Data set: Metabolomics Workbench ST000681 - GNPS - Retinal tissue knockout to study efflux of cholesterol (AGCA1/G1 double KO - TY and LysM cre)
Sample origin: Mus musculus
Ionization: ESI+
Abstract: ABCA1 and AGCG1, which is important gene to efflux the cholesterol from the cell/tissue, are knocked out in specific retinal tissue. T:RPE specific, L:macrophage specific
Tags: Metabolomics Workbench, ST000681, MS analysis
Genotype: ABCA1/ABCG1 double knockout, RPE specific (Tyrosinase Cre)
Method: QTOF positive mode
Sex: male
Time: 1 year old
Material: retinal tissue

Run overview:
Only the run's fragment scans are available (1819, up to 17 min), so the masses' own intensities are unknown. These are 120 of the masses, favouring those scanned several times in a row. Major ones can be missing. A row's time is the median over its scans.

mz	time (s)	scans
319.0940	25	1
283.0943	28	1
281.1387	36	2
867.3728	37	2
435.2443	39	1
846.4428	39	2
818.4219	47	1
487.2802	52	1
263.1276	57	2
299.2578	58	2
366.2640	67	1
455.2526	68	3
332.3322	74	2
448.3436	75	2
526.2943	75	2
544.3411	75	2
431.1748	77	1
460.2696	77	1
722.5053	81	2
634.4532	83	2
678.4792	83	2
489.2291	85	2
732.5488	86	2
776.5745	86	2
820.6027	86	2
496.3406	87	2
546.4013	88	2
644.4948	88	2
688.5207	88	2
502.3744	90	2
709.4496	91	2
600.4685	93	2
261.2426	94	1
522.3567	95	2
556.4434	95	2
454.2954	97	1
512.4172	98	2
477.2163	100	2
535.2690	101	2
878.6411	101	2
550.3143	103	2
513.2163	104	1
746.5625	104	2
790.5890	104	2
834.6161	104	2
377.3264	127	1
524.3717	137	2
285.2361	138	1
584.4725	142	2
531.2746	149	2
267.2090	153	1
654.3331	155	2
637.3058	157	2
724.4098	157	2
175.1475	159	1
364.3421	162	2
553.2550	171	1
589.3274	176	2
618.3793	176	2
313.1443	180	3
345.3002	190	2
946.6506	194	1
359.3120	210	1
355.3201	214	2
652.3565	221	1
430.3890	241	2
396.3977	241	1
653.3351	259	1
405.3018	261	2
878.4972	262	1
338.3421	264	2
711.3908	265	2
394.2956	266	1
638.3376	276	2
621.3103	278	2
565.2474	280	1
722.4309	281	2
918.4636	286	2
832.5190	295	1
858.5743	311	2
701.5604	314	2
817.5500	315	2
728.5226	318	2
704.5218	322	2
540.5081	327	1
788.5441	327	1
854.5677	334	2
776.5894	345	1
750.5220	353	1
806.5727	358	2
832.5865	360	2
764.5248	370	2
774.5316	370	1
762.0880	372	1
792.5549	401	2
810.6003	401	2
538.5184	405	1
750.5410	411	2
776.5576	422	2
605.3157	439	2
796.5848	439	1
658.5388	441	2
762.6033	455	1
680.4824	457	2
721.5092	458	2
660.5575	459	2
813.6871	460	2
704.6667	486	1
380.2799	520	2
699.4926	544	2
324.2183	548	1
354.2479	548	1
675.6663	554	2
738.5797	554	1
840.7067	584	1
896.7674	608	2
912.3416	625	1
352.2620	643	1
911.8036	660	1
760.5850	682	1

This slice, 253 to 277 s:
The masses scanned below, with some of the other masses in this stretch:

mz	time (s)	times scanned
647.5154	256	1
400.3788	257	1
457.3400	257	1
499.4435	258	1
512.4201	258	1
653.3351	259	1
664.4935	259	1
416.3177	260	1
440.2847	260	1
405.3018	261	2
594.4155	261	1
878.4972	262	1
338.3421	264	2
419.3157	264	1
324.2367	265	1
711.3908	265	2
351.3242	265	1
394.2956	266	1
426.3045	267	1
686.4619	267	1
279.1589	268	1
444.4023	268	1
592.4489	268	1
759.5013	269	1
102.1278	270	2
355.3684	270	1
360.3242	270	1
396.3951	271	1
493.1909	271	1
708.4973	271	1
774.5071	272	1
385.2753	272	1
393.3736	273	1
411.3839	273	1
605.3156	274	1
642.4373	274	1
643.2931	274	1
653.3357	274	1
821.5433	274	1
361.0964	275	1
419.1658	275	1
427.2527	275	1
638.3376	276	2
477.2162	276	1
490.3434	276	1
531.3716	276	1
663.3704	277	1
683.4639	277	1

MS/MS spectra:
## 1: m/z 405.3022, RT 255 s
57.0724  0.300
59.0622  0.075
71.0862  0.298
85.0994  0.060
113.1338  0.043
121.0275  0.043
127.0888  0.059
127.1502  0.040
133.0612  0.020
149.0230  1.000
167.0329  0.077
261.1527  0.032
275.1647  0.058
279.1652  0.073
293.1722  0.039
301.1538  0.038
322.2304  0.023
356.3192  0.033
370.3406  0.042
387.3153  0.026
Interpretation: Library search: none. Candidate ion formulas, none certain: C25H41O4+, score 0.20. Low-mass fragments fit 71.0862 C5H11+.

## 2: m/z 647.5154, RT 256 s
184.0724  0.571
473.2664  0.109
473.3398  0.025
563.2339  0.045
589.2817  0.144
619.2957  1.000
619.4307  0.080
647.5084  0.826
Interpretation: SM 30:1;O2, C35H71N2O6P, [M+H]+; sphingomyelin by its class-specific fragments.
Assigned peaks:
- 184.0724 = C5H15NO4P+
- 647.5084 = precursor

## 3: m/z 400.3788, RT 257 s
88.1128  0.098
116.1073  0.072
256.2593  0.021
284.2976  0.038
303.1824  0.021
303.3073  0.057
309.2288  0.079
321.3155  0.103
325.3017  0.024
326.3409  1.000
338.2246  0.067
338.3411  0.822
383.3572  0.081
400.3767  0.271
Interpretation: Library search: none. Candidate ion formulas, none certain: C24H50NO3+, score 0.81. If right, neutral C24H49NO3, [M+H]+. If C24H50NO3+: assigned ions: 338.3411 C22H44NO+, 326.3409 C21H44NO+, 321.3155 C22H41O+, 116.1073 C6H14NO+, 88.1128 C5H14N+.

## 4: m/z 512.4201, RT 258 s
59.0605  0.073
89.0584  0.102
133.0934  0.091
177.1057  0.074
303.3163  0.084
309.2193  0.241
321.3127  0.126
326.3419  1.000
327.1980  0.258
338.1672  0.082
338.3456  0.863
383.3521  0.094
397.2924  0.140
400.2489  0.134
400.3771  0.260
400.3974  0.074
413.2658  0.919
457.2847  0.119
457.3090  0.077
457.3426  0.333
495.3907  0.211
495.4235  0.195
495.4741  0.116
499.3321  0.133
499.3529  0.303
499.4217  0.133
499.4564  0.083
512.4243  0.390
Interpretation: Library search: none. No formula scored well. Mass differences fit NH3 to 495.3907. Low-mass fragments fit 59.0605 C2H7N2+.

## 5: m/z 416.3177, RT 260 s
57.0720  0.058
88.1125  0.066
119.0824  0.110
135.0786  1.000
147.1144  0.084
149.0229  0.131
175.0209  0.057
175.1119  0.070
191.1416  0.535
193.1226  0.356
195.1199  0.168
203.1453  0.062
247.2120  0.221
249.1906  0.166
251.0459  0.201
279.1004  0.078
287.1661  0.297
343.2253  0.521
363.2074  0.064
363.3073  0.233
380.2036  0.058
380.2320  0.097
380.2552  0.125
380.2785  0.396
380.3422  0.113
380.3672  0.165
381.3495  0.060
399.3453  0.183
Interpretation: Ion formula probably C26H42NO3+.

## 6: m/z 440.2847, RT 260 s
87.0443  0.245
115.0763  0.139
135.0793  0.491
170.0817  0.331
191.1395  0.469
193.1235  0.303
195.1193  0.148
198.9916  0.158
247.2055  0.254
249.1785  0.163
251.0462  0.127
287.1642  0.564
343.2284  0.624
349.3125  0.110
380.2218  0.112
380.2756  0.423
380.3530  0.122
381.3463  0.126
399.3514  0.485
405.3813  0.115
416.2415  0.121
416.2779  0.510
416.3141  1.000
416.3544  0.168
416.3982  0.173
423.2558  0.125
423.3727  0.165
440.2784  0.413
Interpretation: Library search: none. No formula scored well. Mass differences fit NH3 to 423.2558. Low-mass fragments fit 115.0763 C6H11O2+, 87.0443 C4H7O2+.

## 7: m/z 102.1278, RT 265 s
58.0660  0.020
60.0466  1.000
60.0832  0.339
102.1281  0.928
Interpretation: Ion formula probably C6H16N+. Much of the strong signal is not assigned to this ion.

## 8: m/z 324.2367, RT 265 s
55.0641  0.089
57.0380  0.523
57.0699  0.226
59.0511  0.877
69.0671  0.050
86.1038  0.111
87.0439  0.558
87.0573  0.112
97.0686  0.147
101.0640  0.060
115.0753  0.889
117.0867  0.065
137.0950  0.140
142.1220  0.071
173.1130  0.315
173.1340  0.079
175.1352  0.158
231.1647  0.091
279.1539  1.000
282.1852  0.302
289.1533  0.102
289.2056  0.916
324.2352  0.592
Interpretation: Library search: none. No formula scored well. Low-mass fragments fit 87.0439 C4H7O2+, 57.0699 C4H9+.

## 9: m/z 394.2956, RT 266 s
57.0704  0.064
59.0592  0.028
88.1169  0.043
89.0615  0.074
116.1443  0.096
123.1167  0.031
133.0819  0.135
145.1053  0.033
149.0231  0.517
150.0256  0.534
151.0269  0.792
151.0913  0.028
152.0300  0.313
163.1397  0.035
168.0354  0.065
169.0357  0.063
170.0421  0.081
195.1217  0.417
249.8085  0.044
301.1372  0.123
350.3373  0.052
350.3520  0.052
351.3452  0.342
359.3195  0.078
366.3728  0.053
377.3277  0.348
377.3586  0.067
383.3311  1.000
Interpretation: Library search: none. No formula scored well. Low-mass fragments fit 116.1443 C7H18N+, 57.0704 C4H9+.

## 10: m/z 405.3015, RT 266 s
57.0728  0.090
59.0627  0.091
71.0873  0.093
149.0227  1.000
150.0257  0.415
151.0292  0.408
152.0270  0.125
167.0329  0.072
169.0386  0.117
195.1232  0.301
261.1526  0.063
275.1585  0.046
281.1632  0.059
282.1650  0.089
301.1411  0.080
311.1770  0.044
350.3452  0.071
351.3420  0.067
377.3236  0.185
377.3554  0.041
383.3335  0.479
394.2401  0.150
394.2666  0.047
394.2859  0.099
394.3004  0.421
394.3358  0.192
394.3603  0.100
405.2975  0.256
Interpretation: Ion formula probably C25H41O4+. Much of the strong signal is not assigned to this ion.

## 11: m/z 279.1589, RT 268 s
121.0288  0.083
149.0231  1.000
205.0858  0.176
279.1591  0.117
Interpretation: [M+H]+ of C16H22O4; a weak lead is Dibutyl phthalate, CCCCOC(=O)c1ccccc1C(=O)OCCCC or something close to it. Class: Benzene and substituted derivatives.
Assigned peaks:
- 121.0288 = C7H5O2+ (loss of C9H18O2)
- 149.0231 = C8H5O3+ (loss of C8H18O)
- 205.0858 = C12H13O3+ (loss of C4H10O)
- 279.1591 = precursor

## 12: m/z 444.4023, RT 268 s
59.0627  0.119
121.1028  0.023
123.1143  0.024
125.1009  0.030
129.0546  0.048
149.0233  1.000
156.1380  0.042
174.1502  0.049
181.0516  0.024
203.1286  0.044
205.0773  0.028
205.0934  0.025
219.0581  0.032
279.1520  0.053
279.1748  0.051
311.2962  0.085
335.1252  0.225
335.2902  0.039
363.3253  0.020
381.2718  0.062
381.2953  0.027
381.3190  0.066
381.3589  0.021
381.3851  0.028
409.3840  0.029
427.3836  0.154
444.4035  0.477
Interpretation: Ion formula probably C26H54NO4+. A better scan would help confirm this.

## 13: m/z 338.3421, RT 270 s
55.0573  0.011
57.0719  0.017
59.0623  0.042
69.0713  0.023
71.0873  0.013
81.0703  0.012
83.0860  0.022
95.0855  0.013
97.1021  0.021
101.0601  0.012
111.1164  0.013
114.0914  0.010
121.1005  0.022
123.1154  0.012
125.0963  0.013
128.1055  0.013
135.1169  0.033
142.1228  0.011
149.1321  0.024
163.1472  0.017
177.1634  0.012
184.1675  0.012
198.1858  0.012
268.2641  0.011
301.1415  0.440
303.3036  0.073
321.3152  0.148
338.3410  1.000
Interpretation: Ion formula C22H44NO+; adduct and structure open.

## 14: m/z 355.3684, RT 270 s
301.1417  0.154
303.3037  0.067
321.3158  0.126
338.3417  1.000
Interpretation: Ion formula C22H47N2O+; adduct and structure open.
Assigned peaks:
- 338.3417 = C22H44NO+ (loss of NH3)

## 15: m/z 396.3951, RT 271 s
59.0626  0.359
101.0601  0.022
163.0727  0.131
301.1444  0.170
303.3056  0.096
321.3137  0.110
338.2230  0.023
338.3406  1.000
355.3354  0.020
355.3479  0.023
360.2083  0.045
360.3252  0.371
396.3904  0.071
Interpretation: Ion formula C24H50N3O+; adduct and structure open. This ion alone may not settle the call.
Assigned peaks:
- 303.3056 = C22H39+
- 338.3406 = C22H44NO+ (loss of C2H6N2)
- 396.3904 = precursor

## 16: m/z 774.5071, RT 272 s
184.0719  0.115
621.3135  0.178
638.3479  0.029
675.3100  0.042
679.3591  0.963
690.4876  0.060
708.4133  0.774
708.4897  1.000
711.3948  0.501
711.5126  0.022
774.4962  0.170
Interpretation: Ion formula probably C44H73NO8P+. A better scan would help confirm this. Much of the strong signal is not assigned to this ion.

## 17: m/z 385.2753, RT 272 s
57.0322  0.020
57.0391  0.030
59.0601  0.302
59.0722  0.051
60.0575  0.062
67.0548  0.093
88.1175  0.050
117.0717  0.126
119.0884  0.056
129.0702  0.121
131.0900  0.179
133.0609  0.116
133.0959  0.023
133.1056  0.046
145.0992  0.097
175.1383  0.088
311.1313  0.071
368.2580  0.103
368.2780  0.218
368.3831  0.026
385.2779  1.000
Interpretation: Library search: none. No formula scored well. Low-mass fragments fit 133.0959 C5H13N2O2+, 129.0702 C10H9+, 67.0548 C5H7+, 59.0601 C2H7N2+, 57.0322 C3H5O+.

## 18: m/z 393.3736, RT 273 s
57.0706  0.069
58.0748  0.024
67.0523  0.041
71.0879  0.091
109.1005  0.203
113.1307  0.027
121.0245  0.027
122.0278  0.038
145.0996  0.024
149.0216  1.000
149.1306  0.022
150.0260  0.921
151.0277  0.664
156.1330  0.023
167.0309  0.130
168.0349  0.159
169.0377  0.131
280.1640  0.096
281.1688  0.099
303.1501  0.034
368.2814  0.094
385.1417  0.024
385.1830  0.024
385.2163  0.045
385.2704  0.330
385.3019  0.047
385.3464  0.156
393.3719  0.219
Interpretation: Ion formula C26H49O2+; adduct and structure open. This ion alone may not settle the call. Much of the strong signal is not assigned to this ion.

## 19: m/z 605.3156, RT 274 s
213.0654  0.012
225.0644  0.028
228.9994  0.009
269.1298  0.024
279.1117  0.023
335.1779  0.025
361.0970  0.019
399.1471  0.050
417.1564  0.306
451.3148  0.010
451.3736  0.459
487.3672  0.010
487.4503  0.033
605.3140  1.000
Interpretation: Ion formula probably C33H51O6P2+. A better scan would help confirm this.

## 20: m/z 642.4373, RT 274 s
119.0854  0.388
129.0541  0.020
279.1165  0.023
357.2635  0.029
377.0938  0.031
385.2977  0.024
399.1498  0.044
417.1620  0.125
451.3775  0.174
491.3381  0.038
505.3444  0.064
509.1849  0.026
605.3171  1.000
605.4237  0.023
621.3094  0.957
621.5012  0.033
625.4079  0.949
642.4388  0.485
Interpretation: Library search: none. No formula scored well. Mass differences fit NH3 to 625.4079. Low-mass fragments fit 119.0854 C9H11+.

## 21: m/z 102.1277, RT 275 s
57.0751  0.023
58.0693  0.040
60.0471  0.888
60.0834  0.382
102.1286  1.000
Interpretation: Ion formula probably C6H16N+.

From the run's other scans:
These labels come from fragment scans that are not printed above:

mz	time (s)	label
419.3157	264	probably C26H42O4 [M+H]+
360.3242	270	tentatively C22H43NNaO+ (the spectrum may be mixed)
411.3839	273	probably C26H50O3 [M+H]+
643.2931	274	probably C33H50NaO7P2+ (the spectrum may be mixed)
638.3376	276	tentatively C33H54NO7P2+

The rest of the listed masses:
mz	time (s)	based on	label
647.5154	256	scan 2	SM 30:1;O2, C35H71N2O6P [M+H]+
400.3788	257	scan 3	not assigned
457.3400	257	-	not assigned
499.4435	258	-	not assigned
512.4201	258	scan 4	not assigned
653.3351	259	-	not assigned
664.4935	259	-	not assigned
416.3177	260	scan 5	tentatively C26H42NO3+
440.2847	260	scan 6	not assigned
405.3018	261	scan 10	tentatively C25H41O4+ (the spectrum may be mixed)
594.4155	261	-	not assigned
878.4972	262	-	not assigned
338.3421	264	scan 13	probably C22H44NO+
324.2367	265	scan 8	not assigned
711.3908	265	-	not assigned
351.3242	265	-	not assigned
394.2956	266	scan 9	not assigned
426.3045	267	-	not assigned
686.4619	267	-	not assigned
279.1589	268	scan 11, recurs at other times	tentatively Dibutyl phthalate or an isomer, C16H22O4 [M+H]+, usually a lab contaminant (perhaps background, or a peak's tail)
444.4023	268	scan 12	tentatively C26H54NO4+
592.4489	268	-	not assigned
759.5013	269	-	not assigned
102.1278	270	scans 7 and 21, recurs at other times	tentatively C6H16N+ (the spectrum may be mixed) (perhaps background, or a peak's tail)
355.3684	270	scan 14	C22H47N2O+
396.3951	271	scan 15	probably C24H50N3O+
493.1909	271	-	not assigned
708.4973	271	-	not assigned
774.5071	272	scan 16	tentatively C44H73NO8P+ (the spectrum may be mixed)
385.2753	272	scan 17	not assigned
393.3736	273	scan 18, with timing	probably [M+H-H2O]+ of the molecule that gives 411.3839 (C26H50O3)
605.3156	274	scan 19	tentatively C33H51O6P2+
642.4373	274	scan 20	not assigned
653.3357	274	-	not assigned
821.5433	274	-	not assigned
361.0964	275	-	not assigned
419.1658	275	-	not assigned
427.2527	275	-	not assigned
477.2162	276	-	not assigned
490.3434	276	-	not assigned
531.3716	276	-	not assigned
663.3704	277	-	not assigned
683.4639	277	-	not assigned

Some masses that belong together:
- At 273 s, 2 masses probably come from one molecule, C26H50O3: 411.3839 [M+H]+ and 393.3736 [M+H-H2O]+.